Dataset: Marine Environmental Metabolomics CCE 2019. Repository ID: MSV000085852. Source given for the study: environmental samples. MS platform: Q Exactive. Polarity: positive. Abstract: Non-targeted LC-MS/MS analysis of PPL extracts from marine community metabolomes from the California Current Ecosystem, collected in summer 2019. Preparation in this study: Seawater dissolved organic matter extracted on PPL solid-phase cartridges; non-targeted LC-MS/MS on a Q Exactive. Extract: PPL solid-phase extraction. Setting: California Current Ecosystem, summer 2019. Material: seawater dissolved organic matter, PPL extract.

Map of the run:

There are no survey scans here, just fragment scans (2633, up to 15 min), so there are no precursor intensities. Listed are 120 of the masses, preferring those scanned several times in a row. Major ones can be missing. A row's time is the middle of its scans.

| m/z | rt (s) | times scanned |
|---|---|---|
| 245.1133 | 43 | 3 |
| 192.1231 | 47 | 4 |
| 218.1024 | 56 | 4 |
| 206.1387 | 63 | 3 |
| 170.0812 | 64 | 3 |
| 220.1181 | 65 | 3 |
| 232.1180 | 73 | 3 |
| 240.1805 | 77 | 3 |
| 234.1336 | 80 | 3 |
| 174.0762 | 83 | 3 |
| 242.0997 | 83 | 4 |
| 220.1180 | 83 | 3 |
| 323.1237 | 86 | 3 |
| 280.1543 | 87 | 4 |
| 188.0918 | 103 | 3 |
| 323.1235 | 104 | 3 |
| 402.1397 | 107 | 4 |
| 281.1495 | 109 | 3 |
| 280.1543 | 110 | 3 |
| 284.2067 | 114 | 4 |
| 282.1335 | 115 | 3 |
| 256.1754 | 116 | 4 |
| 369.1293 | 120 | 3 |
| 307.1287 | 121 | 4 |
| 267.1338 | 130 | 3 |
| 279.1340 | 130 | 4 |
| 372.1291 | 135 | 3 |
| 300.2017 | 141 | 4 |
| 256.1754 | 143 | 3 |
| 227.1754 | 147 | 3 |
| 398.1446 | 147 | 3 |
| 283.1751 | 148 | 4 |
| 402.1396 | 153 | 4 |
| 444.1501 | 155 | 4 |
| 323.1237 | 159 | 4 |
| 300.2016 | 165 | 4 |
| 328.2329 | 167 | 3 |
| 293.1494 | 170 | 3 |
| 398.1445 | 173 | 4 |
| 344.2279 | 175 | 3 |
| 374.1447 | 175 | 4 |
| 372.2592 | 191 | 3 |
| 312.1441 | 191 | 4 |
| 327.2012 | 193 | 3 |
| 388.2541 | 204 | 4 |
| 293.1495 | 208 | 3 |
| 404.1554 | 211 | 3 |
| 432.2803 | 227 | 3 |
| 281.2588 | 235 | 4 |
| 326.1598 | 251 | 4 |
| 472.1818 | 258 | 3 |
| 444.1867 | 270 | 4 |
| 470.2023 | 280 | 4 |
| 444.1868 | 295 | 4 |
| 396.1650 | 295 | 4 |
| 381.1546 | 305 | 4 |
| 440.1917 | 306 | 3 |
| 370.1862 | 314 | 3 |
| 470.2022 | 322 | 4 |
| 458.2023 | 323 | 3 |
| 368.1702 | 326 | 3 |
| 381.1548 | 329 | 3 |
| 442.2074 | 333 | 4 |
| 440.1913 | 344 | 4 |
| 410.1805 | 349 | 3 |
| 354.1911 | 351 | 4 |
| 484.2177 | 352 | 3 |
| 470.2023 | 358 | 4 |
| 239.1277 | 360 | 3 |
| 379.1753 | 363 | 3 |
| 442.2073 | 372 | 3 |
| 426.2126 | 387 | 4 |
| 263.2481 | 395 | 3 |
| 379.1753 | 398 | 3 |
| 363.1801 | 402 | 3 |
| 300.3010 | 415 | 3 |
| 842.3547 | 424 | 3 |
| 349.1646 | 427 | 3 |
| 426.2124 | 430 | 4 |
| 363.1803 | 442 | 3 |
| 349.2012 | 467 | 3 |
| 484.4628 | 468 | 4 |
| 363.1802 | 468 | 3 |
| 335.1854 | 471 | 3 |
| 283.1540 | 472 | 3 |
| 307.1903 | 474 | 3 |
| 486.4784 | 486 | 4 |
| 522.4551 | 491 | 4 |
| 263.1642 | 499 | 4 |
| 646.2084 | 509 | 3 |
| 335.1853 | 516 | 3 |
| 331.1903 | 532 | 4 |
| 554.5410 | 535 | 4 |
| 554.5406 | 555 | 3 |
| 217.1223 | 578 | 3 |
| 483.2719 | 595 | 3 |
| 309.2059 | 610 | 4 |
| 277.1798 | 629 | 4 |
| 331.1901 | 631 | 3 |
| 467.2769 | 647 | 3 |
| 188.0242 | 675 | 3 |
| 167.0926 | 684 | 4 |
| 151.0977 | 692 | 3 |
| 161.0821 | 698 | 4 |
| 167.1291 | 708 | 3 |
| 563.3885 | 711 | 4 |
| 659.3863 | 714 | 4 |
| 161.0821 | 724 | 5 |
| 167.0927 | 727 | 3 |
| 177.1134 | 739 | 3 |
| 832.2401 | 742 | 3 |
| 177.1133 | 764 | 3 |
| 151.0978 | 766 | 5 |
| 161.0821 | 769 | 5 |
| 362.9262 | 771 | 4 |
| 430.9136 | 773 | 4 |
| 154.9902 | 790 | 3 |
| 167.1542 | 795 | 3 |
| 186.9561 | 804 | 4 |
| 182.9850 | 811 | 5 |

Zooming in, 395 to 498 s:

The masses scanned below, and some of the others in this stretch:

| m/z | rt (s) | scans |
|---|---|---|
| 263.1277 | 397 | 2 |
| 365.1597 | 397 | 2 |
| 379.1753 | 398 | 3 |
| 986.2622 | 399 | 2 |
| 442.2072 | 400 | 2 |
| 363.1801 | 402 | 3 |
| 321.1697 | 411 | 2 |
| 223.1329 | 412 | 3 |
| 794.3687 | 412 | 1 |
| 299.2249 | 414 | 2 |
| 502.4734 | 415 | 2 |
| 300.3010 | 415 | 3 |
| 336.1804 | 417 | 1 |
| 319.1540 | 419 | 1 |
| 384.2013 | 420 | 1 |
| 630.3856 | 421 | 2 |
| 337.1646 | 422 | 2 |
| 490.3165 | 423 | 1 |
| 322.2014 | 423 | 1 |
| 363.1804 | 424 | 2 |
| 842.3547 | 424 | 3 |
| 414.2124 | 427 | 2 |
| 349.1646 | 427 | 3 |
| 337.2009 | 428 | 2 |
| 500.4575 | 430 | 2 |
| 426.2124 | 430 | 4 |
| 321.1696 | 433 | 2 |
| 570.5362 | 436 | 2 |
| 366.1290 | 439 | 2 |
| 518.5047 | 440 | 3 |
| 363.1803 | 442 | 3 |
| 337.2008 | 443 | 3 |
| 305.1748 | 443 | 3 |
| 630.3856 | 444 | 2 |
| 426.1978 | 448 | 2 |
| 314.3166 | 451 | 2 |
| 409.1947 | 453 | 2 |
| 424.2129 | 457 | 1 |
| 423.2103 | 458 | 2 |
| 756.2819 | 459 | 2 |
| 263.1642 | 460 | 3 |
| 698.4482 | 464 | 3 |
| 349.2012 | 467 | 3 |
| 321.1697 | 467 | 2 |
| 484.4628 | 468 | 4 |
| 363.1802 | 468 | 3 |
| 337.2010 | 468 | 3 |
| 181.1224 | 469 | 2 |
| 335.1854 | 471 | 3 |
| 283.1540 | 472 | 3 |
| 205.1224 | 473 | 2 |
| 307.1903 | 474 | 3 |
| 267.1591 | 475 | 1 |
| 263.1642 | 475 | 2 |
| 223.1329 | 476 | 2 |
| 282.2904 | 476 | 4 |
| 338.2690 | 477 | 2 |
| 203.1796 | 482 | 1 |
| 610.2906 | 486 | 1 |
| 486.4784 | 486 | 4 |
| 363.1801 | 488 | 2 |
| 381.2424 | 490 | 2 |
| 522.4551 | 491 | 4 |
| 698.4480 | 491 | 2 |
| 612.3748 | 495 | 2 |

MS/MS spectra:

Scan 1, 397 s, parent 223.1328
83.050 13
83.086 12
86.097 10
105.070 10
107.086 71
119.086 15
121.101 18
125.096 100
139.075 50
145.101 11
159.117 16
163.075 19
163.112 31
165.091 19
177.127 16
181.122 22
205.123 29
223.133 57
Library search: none. No confident formula. Mass differences fit H2O to 205.123, C2H2O to 181.122, C2H4O2 to 163.112, CH2O2 + H2O to 159.117. Small ions: 163.112 C11H15O+, 159.117 C12H15+, 145.101 C11H13+, 125.096 C8H13O+, 121.101 C9H13+, 119.086 C9H11+, 107.086 C8H11+, 105.070 C8H9+, 86.097 C5H12N+, 83.086 C6H11+, 83.050 C5H7O+.

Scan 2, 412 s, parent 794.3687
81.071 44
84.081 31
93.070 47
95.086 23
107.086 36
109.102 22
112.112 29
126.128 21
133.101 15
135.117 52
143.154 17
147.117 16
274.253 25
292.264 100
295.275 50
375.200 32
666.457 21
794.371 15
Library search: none. No confident formula. Small ions: 147.117 C11H15+, 135.117 C10H15+, 126.128 C8H16N+, 112.112 C7H14N+, 109.102 C8H13+, 107.086 C8H11+, 95.086 C7H11+, 93.070 C7H9+, 84.081 C5H10N+, 81.071 C6H9+.

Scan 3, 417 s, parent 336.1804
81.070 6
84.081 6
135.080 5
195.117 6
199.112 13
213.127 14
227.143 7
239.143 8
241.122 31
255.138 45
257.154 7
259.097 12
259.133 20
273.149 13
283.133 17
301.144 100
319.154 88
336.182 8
The ion is C18H26NO5+. Estimated probability 1.00.
Peak formulas, by exact mass:
- 81.070 = C6H9+
- 135.080 = C9H11O+
- 195.117 = C15H15+
- 199.112 = C14H15O+ (C4H11NO4 lost)
- 213.127 = C15H17O+ (C3H9NO4 lost)
- 227.143 = C16H19O+ (C2H7NO4 lost)
- 239.143 = C17H19O+
- 241.122 = C16H17O2+
- 255.138 = C17H19O2+
- 257.154 = C17H21O2+ (CH5NO3 lost)
- 259.097 = C15H15O4+
- 259.133 = C16H19O3+ (C2H7NO2 lost)
- 273.149 = C17H21O3+ (CH5NO2 lost)
- 283.133 = C18H19O3+ (2 H2O + NH3 lost)
- 301.144 = C18H21O4+ (H2O + NH3 lost)
- 319.154 = C18H23O5+ (NH3 lost)
- 336.182 = C18H26NO5+ (precursor)

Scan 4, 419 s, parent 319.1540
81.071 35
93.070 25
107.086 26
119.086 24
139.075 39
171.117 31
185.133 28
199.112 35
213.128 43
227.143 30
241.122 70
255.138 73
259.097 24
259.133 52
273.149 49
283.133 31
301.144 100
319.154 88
Precursor ion composition C18H23O5+; no structure assigned.
Peak formulas, by exact mass:
- 81.071 = C6H9+
- 93.070 = C7H9+
- 107.086 = C8H11+
- 119.086 = C9H11+
- 139.075 = C8H11O2+ (C10H12O3 lost)
- 171.117 = C13H15+ (C5H8O5 lost)
- 185.133 = C14H17+ (C4H6O5 lost)
- 199.112 = C14H15O+ (C4H8O4 lost)
- 213.128 = C15H17O+ (C3H6O4 lost)
- 227.143 = C16H19O+ (C2H4O4 lost)
- 241.122 = C16H17O2+ (C2H6O3 lost)
- 255.138 = C17H19O2+ (CH2O2 + H2O lost)
- 259.097 = C15H15O4+ (C3H8O lost)
- 259.133 = C16H19O3+ (C2H4O2 lost)
- 273.149 = C17H21O3+ (CH2O2 lost)
- 283.133 = C18H19O3+ (2 H2O lost)
- 301.144 = C18H21O4+ (H2O lost)
- 319.154 = C18H23O5+ (precursor)

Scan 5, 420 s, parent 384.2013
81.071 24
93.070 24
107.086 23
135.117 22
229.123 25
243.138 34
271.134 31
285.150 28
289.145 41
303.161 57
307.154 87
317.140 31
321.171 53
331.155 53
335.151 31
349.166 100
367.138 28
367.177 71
C19H30NO7+; most likely C19H26O7 as [M+NH4]+. No structure assigned. Estimated probability 0.98.
Peak formulas, by exact mass:
- 81.071 = C6H9+
- 93.070 = C7H9+
- 107.086 = C8H11+
- 135.117 = C10H15+
- 243.138 = C16H19O2+
- 271.134 = C17H19O3+
- 285.150 = C18H21O3+
- 289.145 = C17H21O4+
- 303.161 = C18H23O4+
- 317.140 = C18H21O5+
- 321.171 = C18H25O5+ (CH5NO2 lost)
- 331.155 = C19H23O5+ (2 H2O + NH3 lost)
- 335.151 = C18H23O6+
- 349.166 = C19H25O6+ (H2O + NH3 lost)

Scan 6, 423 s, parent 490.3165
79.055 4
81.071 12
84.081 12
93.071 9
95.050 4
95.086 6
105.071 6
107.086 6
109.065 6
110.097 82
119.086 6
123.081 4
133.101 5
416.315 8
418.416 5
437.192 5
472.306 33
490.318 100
The ion is C28H44NO6+. Estimated probability 0.95.
Peak formulas, by exact mass:
- 79.055 = C6H7+
- 81.071 = C6H9+
- 84.081 = C5H10N+
- 93.071 = C7H9+
- 95.050 = C6H7O+
- 95.086 = C7H11+
- 105.071 = C8H9+
- 107.086 = C8H11+
- 109.065 = C7H9O+
- 110.097 = C7H12N+
- 119.086 = C9H11+
- 123.081 = C8H11O+
- 472.306 = C28H42NO5+ (H2O lost)
- 490.318 = C28H44NO6+ (precursor)

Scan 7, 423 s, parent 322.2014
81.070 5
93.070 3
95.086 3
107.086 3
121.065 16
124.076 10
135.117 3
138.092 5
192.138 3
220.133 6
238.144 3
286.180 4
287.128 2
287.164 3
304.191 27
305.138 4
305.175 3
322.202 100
The ion is C18H28NO4+. Estimated probability 1.00.
Peak formulas, by exact mass:
- 81.070 = C6H9+
- 93.070 = C7H9+
- 95.086 = C7H11+
- 107.086 = C8H11+
- 121.065 = C8H9O+
- 124.076 = C7H10NO+ (C11H18O3 lost)
- 135.117 = C10H15+ (C8H13NO4 lost)
- 138.092 = C8H12NO+ (C10H16O3 lost)
- 192.138 = C12H18NO+ (C6H10O3 lost)
- 220.133 = C13H18NO2+ (C5H10O2 lost)
- 238.144 = C13H20NO3+ (C5H8O lost)
- 286.180 = C18H24NO2+ (2 H2O lost)
- 304.191 = C18H26NO3+ (H2O lost)
- 305.175 = C18H25O4+ (NH3 lost)
- 322.202 = C18H28NO4+ (precursor)

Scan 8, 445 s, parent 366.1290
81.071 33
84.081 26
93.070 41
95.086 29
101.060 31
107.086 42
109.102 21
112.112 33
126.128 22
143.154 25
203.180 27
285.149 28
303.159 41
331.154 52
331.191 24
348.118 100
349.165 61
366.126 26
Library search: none. No confident formula. Small ions: 143.154 C8H19N2+, 126.128 C8H16N+, 112.112 C7H14N+, 109.102 C8H13+, 107.086 C8H11+, 101.060 C5H9O2+, 95.086 C7H11+, 93.070 C7H9+, 84.081 C5H10N+, 81.071 C6H9+.

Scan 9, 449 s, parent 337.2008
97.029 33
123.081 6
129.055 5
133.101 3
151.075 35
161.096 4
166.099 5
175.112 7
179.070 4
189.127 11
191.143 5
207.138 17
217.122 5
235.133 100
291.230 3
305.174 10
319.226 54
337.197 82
C19H29O5+; most likely C19H28O5 as [M+H]+. No structure assigned. Estimated probability 0.81.
Peak formulas, by exact mass:
- 97.029 = C5H5O2+
- 123.081 = C8H11O+
- 129.055 = C6H9O3+
- 151.075 = C9H11O2+ (C10H18O3 lost)
- 175.112 = C12H15O+ (C7H14O4 lost)
- 189.127 = C13H17O+ (C6H12O4 lost)
- 191.143 = C13H19O+ (C6H10O4 lost)
- 207.138 = C13H19O2+ (C6H10O3 lost)
- 217.122 = C14H17O2+ (C5H12O3 lost)
- 235.133 = C14H19O3+ (C5H10O2 lost)

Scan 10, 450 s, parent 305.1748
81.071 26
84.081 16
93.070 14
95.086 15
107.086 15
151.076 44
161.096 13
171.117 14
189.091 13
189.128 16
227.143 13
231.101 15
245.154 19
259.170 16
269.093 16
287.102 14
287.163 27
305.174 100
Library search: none. No confident formula. Mass differences fit CH2O2 to 259.170, C2H4O2 to 245.154. Small ions: 171.117 C13H15+, 161.096 C11H13O+, 107.086 C8H11+, 95.086 C7H11+, 93.070 C7H9+, 84.081 C5H10N+, 81.071 C6H9+.

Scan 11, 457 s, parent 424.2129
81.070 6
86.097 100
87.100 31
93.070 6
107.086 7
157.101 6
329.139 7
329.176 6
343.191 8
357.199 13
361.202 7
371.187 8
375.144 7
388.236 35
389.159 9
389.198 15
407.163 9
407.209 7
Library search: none. No confident formula. Mass differences fit HCl to 388.236. Small ions: 157.101 C12H13+, 107.086 C8H11+, 93.070 C7H9+, 86.097 C5H12N+, 81.070 C6H9+.

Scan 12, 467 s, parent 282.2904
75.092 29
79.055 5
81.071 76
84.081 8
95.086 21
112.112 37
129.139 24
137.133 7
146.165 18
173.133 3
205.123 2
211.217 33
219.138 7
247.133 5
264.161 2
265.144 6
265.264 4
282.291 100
C17H36N3+; most likely C17H35N3 as [M+H]+. No structure assigned. Estimated probability 0.98.
Possible structures for C17H35N3 [M+H]+ (probability):
- CC(C)=CCCC(C)=CCNCCCNCCCCN (in silico), p=8%
- CC(C)=CCCC(C)=CCNCCCCNCCCN (in silico), p=6%
- none of these, p=86%
Peak formulas, by exact mass:
- 75.092 = C3H11N2+
- 79.055 = C6H7+
- 81.071 = C6H9+
- 84.081 = C5H10N+ (C12H26N2 lost)
- 95.086 = C7H11+ (C10H25N3 lost)
- 112.112 = C7H14N+ (C10H22N2 lost)
- 129.139 = C7H17N2+ (C10H19N lost)
- 137.133 = C10H17+ (C7H19N3 lost)
- 146.165 = C7H20N3+ (C10H16 lost)
- 211.217 = C13H27N2+ (C4H9N lost)
- 265.264 = C17H33N2+ (NH3 lost)
- 282.291 = C17H36N3+ (precursor)

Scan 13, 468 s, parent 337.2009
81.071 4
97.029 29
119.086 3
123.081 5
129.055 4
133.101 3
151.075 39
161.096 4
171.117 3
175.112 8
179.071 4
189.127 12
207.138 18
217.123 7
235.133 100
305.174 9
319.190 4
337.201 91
C19H29O5+; most likely C19H28O5 as [M+H]+. No structure assigned. Estimated probability 0.84.
Peak formulas, by exact mass:
- 81.071 = C6H9+
- 97.029 = C5H5O2+
- 123.081 = C8H11O+
- 129.055 = C6H9O3+
- 151.075 = C9H11O2+ (C10H18O3 lost)
- 161.096 = C11H13O+ (C8H16O4 lost)
- 175.112 = C12H15O+ (C7H14O4 lost)
- 179.071 = C10H11O3+ (C9H18O2 lost)
- 189.127 = C13H17O+ (C6H12O4 lost)
- 207.138 = C13H19O2+ (C6H10O3 lost)
- 217.123 = C14H17O2+ (C5H12O3 lost)
- 235.133 = C14H19O3+ (C5H10O2 lost)
- 337.201 = C19H29O5+ (precursor)

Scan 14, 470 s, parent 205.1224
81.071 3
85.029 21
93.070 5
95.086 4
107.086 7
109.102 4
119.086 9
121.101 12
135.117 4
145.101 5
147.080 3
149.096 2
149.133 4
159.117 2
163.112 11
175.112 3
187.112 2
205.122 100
The ion is C13H17O2+. Estimated probability 1.00.
Peak formulas, by exact mass:
- 81.071 = C6H9+ (C7H8O2 lost)
- 85.029 = C4H5O2+ (C9H12 lost)
- 93.070 = C7H9+ (C6H8O2 lost)
- 95.086 = C7H11+ (C6H6O2 lost)
- 107.086 = C8H11+ (C5H6O2 lost)
- 109.102 = C8H13+ (C5H4O2 lost)
- 119.086 = C9H11+ (C4H6O2 lost)
- 121.101 = C9H13+ (C4H4O2 lost)
- 135.117 = C10H15+ (C3H2O2 lost)
- 145.101 = C11H13+ (C2H4O2 lost)
- 147.080 = C10H11O+ (C3H6O lost)
- 149.096 = C10H13O+ (C3H4O lost)
- 149.133 = C11H17+ (C2O2 lost)
- 159.117 = C12H15+ (CH2O2 lost)
- 163.112 = C11H15O+ (C2H2O lost)
- 175.112 = C12H15O+ (CH2O lost)
- 187.112 = C13H15O+ (H2O lost)
- 205.122 = C13H17O2+ (precursor)

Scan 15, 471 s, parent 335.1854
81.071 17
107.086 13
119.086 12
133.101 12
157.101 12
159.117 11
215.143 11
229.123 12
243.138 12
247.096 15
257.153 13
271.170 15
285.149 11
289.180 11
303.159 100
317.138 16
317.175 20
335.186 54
The ion is C19H27O5+. Estimated probability 1.00.
Peak formulas, by exact mass:
- 81.071 = C6H9+
- 107.086 = C8H11+
- 119.086 = C9H11+
- 157.101 = C12H13+ (C7H14O5 lost)
- 159.117 = C12H15+ (C7H12O5 lost)
- 215.143 = C15H19O+ (C4H8O4 lost)
- 229.123 = C15H17O2+ (C4H10O3 lost)
- 243.138 = C16H19O2+ (C3H8O3 lost)
- 247.096 = C14H15O4+ (C5H12O lost)
- 257.153 = C17H21O2+ (C2H6O3 lost)
- 271.170 = C18H23O2+ (CH2O2 + H2O lost)
- 285.149 = C18H21O3+
- 289.180 = C18H25O3+ (CH2O2 lost)
- 303.159 = C18H23O4+ (CH4O lost)
- 317.175 = C19H25O4+ (H2O lost)
- 335.186 = C19H27O5+ (precursor)

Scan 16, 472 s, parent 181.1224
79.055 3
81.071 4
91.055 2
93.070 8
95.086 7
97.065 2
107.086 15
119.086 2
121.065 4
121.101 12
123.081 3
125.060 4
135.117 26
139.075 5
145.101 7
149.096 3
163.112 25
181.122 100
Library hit: Dihydroactinidiolide; C11H16O2; [M+H]+; CC1(C)CCCC2(C)OC(=O)C=C12.
Peak formulas, by exact mass:
- 79.055 = C6H7+ (C5H10O2 lost)
- 81.071 = C6H9+ (C5H8O2 lost)
- 91.055 = C7H7+ (C4H10O2 lost)
- 93.070 = C7H9+ (C4H8O2 lost)
- 95.086 = C7H11+ (C4H6O2 lost)
- 97.065 = C6H9O+ (C5H8O lost)
- 107.086 = C8H11+ (C3H6O2 lost)
- 119.086 = C9H11+ (C2H6O2 lost)
- 121.065 = C8H9O+ (C3H8O lost)
- 121.101 = C9H13+ (C2H4O2 lost)
- 123.081 = C8H11O+ (C3H6O lost)
- 125.060 = C7H9O2+ (C4H8 lost)
- 135.117 = C10H15+ (CH2O2 lost)
- 139.075 = C8H11O2+ (C3H6 lost)
- 145.101 = C11H13+ (2 H2O lost)
- 163.112 = C11H15O+ (H2O lost)
- 181.122 = C11H17O2+ (precursor)

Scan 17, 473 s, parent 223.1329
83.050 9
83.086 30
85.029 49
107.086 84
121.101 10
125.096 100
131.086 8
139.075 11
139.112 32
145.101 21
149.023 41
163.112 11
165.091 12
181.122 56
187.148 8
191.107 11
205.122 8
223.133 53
The ion is C13H19O3+. Estimated probability 1.00.
Peak formulas, by exact mass:
- 83.050 = C5H7O+ (C8H12O2 lost)
- 83.086 = C6H11+ (C7H8O3 lost)
- 85.029 = C4H5O2+ (C9H14O lost)
- 107.086 = C8H11+ (C5H8O3 lost)
- 121.101 = C9H13+ (C4H6O3 lost)
- 125.096 = C8H13O+ (C5H6O2 lost)
- 131.086 = C10H11+ (C3H8O3 lost)
- 139.075 = C8H11O2+ (C5H8O lost)
- 139.112 = C9H15O+ (C4H4O2 lost)
- 145.101 = C11H13+ (C2H6O3 lost)
- 163.112 = C11H15O+ (C2H4O2 lost)
- 165.091 = C10H13O2+ (C3H6O lost)
- 181.122 = C11H17O2+ (C2H2O lost)
- 191.107 = C12H15O2+ (CH4O lost)
- 205.122 = C13H17O2+ (H2O lost)
- 223.133 = C13H19O3+ (precursor)

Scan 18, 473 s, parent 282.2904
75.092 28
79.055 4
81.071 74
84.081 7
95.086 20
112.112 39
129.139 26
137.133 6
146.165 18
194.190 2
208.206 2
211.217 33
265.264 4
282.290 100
C17H36N3+; most likely C17H35N3 as [M+H]+. No structure assigned. Estimated probability 0.99.
Possible structures for C17H35N3 [M+H]+ (probability):
- CC(C)=CCCC(C)=CCNCCCNCCCCN (in silico), p=8%
- CC(C)=CCCC(C)=CCNCCCCNCCCN (in silico), p=6%
- none of these, p=86%
Peak formulas, by exact mass:
- 75.092 = C3H11N2+
- 79.055 = C6H7+
- 81.071 = C6H9+
- 84.081 = C5H10N+ (C12H26N2 lost)
- 95.086 = C7H11+ (C10H25N3 lost)
- 112.112 = C7H14N+ (C10H22N2 lost)
- 129.139 = C7H17N2+ (C10H19N lost)
- 137.133 = C10H17+ (C7H19N3 lost)
- 146.165 = C7H20N3+ (C10H16 lost)
- 211.217 = C13H27N2+ (C4H9N lost)
- 265.264 = C17H33N2+ (NH3 lost)
- 282.290 = C17H36N3+ (precursor)

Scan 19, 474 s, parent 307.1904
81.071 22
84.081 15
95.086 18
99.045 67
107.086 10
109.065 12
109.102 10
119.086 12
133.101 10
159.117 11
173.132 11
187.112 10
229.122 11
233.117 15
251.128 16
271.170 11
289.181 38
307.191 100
Precursor ion composition C18H27O4+; no structure assigned.
Peak formulas, by exact mass:
- 81.071 = C6H9+
- 95.086 = C7H11+
- 99.045 = C5H7O2+
- 107.086 = C8H11+
- 109.065 = C7H9O+ (C11H18O3 lost)
- 109.102 = C8H13+ (C10H14O4 lost)
- 119.086 = C9H11+ (C9H16O4 lost)
- 159.117 = C12H15+ (C6H12O4 lost)
- 173.132 = C13H17+ (C5H10O4 lost)
- 187.112 = C13H15O+ (C5H12O3 lost)
- 229.122 = C15H17O2+
- 233.117 = C14H17O3+ (C4H10O lost)
- 251.128 = C14H19O4+ (C4H8 lost)
- 271.170 = C18H23O2+ (2 H2O lost)
- 289.181 = C18H25O3+ (H2O lost)
- 307.191 = C18H27O4+ (precursor)

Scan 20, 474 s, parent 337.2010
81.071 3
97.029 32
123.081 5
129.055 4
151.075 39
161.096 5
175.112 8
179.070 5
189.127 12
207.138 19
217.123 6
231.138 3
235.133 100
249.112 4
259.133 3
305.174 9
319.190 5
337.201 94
C19H29O5+; most likely C19H28O5 as [M+H]+. No structure assigned. Estimated probability 0.84.
Peak formulas, by exact mass:
- 97.029 = C5H5O2+
- 123.081 = C8H11O+
- 129.055 = C6H9O3+
- 151.075 = C9H11O2+ (C10H18O3 lost)
- 161.096 = C11H13O+ (C8H16O4 lost)
- 175.112 = C12H15O+ (C7H14O4 lost)
- 179.070 = C10H11O3+ (C9H18O2 lost)
- 189.127 = C13H17O+ (C6H12O4 lost)
- 207.138 = C13H19O2+ (C6H10O3 lost)
- 217.123 = C14H17O2+ (C5H12O3 lost)
- 235.133 = C14H19O3+ (C5H10O2 lost)
- 337.201 = C19H29O5+ (precursor)

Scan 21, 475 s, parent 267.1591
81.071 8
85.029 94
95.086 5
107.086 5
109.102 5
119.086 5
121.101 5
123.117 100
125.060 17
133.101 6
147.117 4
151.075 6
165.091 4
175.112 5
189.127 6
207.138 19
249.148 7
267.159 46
The ion is C15H23O4+. Estimated probability 1.00.
Peak formulas, by exact mass:
- 81.071 = C6H9+ (C9H14O4 lost)
- 85.029 = C4H5O2+ (C11H18O2 lost)
- 95.086 = C7H11+ (C8H12O4 lost)
- 107.086 = C8H11+ (C7H12O4 lost)
- 109.102 = C8H13+ (C7H10O4 lost)
- 119.086 = C9H11+ (C6H12O4 lost)
- 121.101 = C9H13+ (C6H10O4 lost)
- 123.117 = C9H15+ (C6H8O4 lost)
- 125.060 = C7H9O2+ (C8H14O2 lost)
- 147.117 = C11H15+ (C4H8O4 lost)
- 151.075 = C9H11O2+ (C6H12O2 lost)
- 165.091 = C10H13O2+ (C5H10O2 lost)
- 175.112 = C12H15O+ (C3H8O3 lost)
- 189.127 = C13H17O+ (C2H6O3 lost)
- 207.138 = C13H19O2+ (C2H4O2 lost)
- 267.159 = C15H23O4+ (precursor)

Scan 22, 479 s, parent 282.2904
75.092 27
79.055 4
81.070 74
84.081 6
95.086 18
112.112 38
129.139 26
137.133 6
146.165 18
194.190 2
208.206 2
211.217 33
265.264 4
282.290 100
C17H36N3+; most likely C17H35N3 as [M+H]+. No structure assigned. Estimated probability 0.99.
Possible structures for C17H35N3 [M+H]+ (probability):
- CC(C)=CCCC(C)=CCNCCCNCCCCN (in silico), p=8%
- CC(C)=CCCC(C)=CCNCCCCNCCCN (in silico), p=6%
- none of these, p=86%
Peak formulas, by exact mass:
- 75.092 = C3H11N2+
- 79.055 = C6H7+
- 81.070 = C6H9+
- 84.081 = C5H10N+ (C12H26N2 lost)
- 95.086 = C7H11+ (C10H25N3 lost)
- 112.112 = C7H14N+ (C10H22N2 lost)
- 129.139 = C7H17N2+ (C10H19N lost)
- 137.133 = C10H17+ (C7H19N3 lost)
- 146.165 = C7H20N3+ (C10H16 lost)
- 211.217 = C13H27N2+ (C4H9N lost)
- 265.264 = C17H33N2+ (NH3 lost)
- 282.290 = C17H36N3+ (precursor)

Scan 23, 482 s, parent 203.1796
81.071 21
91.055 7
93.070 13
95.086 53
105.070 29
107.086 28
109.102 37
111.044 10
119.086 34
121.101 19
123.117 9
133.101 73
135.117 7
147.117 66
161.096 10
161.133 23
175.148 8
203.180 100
The ion is C15H23+. Estimated probability 1.00.
Peak formulas, by exact mass:
- 81.071 = C6H9+ (C9H14 lost)
- 91.055 = C7H7+ (C8H16 lost)
- 93.070 = C7H9+ (C8H14 lost)
- 95.086 = C7H11+ (C8H12 lost)
- 105.070 = C8H9+ (C7H14 lost)
- 107.086 = C8H11+ (C7H12 lost)
- 109.102 = C8H13+ (C7H10 lost)
- 119.086 = C9H11+ (C6H12 lost)
- 121.101 = C9H13+ (C6H10 lost)
- 123.117 = C9H15+ (C6H8 lost)
- 135.117 = C10H15+ (C5H8 lost)
- 147.117 = C11H15+ (C4H8 lost)
- 161.133 = C12H17+ (C3H6 lost)
- 175.148 = C13H19+ (C2H4 lost)
- 203.180 = C15H23+ (precursor)

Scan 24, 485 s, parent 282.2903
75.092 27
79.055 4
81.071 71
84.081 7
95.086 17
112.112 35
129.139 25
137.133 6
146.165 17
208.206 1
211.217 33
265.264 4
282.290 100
The ion is C17H36N3+. Estimated probability 1.00.
Peak formulas, by exact mass:
- 75.092 = C3H11N2+
- 79.055 = C6H7+
- 81.071 = C6H9+
- 84.081 = C5H10N+ (C12H26N2 lost)
- 95.086 = C7H11+ (C10H25N3 lost)
- 112.112 = C7H14N+ (C10H22N2 lost)
- 129.139 = C7H17N2+ (C10H19N lost)
- 137.133 = C10H17+ (C7H19N3 lost)
- 146.165 = C7H20N3+ (C10H16 lost)
- 211.217 = C13H27N2+ (C4H9N lost)
- 265.264 = C17H33N2+ (NH3 lost)
- 282.290 = C17H36N3+ (precursor)

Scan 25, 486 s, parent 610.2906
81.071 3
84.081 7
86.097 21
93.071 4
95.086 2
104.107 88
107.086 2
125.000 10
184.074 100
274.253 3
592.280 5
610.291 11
Formula C29H36FN9O5 ([M+H]+), rings plus double bonds: 16. No structure assigned.
Peak formulas, by exact mass:
- 84.081 = C5H10N+
- 86.097 = C5H12N+
- 104.107 = C5H14NO+
- 592.280 = C29H35FN9O4+ (H2O lost)
- 610.291 = C29H37FN9O5+ (precursor)

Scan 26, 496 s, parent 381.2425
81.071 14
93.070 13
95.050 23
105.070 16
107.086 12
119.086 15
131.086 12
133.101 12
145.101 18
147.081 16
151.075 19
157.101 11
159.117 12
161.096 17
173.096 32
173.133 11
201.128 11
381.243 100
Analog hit: Gestodene | C#CC1(O)C=CC2C3CCC4=CC(=O)CCC4C3CCC21CC | [M+H]+ | delta +70.0419 | +C4H6O. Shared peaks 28, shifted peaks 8. Ion C25H33O3+, neutral C25H32O3. The scaffold is a hypothesis.
Peak formulas, by exact mass:
- 81.071 = C6H9+
- 93.070 = C7H9+
- 105.070 = C8H9+
- 107.086 = C8H11+
- 119.086 = C9H11+
- 131.086 = C10H11+
- 145.101 = C11H13+
- 147.081 = C10H11O+
- 151.075 = C9H11O2+
- 157.101 = C12H13+
- 159.117 = C12H15+
- 161.096 = C11H13O+
- 173.096 = C12H13O+
- 173.133 = C13H17+
- 201.128 = C14H17O+ (C11H16O2 lost)
- 381.243 = C25H33O3+ (precursor)

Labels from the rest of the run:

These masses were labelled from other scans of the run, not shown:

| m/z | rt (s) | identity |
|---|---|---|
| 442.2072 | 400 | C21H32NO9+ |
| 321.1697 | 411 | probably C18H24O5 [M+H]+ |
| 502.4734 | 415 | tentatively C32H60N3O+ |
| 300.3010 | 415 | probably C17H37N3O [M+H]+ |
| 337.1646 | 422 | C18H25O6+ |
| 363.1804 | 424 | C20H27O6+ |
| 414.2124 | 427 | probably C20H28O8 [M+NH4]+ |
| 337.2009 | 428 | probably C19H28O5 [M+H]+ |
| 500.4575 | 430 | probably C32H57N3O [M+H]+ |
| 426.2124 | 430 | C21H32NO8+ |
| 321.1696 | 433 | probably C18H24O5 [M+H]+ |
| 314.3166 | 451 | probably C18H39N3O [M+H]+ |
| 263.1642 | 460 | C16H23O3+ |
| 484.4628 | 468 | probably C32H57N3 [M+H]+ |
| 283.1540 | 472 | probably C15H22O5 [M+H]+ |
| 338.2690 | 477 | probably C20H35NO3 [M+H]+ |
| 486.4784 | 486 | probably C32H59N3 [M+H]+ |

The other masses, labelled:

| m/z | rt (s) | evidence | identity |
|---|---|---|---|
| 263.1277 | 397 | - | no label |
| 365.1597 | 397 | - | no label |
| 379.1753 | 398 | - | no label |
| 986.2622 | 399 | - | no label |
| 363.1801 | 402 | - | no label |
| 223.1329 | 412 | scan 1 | no label |
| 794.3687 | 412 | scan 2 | no label |
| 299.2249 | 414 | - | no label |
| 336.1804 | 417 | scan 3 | C18H26NO5+ |
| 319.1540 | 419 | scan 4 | C18H23O5+ |
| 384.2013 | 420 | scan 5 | probably C19H26O7 [M+NH4]+ |
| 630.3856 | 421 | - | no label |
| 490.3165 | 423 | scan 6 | C28H44NO6+ |
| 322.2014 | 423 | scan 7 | C18H28NO4+ |
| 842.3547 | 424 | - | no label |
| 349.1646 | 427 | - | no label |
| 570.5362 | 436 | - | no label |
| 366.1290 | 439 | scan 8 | no label |
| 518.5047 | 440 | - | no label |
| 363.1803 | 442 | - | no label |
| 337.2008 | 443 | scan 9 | probably C19H28O5 [M+H]+ |
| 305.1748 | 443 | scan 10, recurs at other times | no label (perhaps background, or a peak's tail) |
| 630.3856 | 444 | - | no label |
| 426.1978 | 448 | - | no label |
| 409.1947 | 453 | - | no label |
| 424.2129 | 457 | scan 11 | no label |
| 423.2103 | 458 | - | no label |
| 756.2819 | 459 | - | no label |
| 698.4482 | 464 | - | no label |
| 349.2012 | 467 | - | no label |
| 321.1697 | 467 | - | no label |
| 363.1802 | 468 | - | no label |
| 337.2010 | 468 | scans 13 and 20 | probably C19H28O5 [M+H]+ |
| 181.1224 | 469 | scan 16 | putatively Dihydroactinidiolide, C11H16O2 [M+H]+ |
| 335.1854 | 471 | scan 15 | C19H27O5+ |
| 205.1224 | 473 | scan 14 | C13H17O2+ |
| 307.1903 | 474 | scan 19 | C18H27O4+ |
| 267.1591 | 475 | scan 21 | C15H23O4+ |
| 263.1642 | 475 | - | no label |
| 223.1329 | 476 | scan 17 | C13H19O3+ |
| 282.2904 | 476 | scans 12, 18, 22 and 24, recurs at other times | probably C17H35N3 [M+H]+ (perhaps background, or a peak's tail) |
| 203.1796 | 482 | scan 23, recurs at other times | C15H23+ (perhaps background, or a peak's tail) |
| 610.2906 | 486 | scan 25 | probably C29H36FN9O5 [M+H]+ |
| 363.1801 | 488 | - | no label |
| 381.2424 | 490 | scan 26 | probably C25H32O3 [M+H]+ |
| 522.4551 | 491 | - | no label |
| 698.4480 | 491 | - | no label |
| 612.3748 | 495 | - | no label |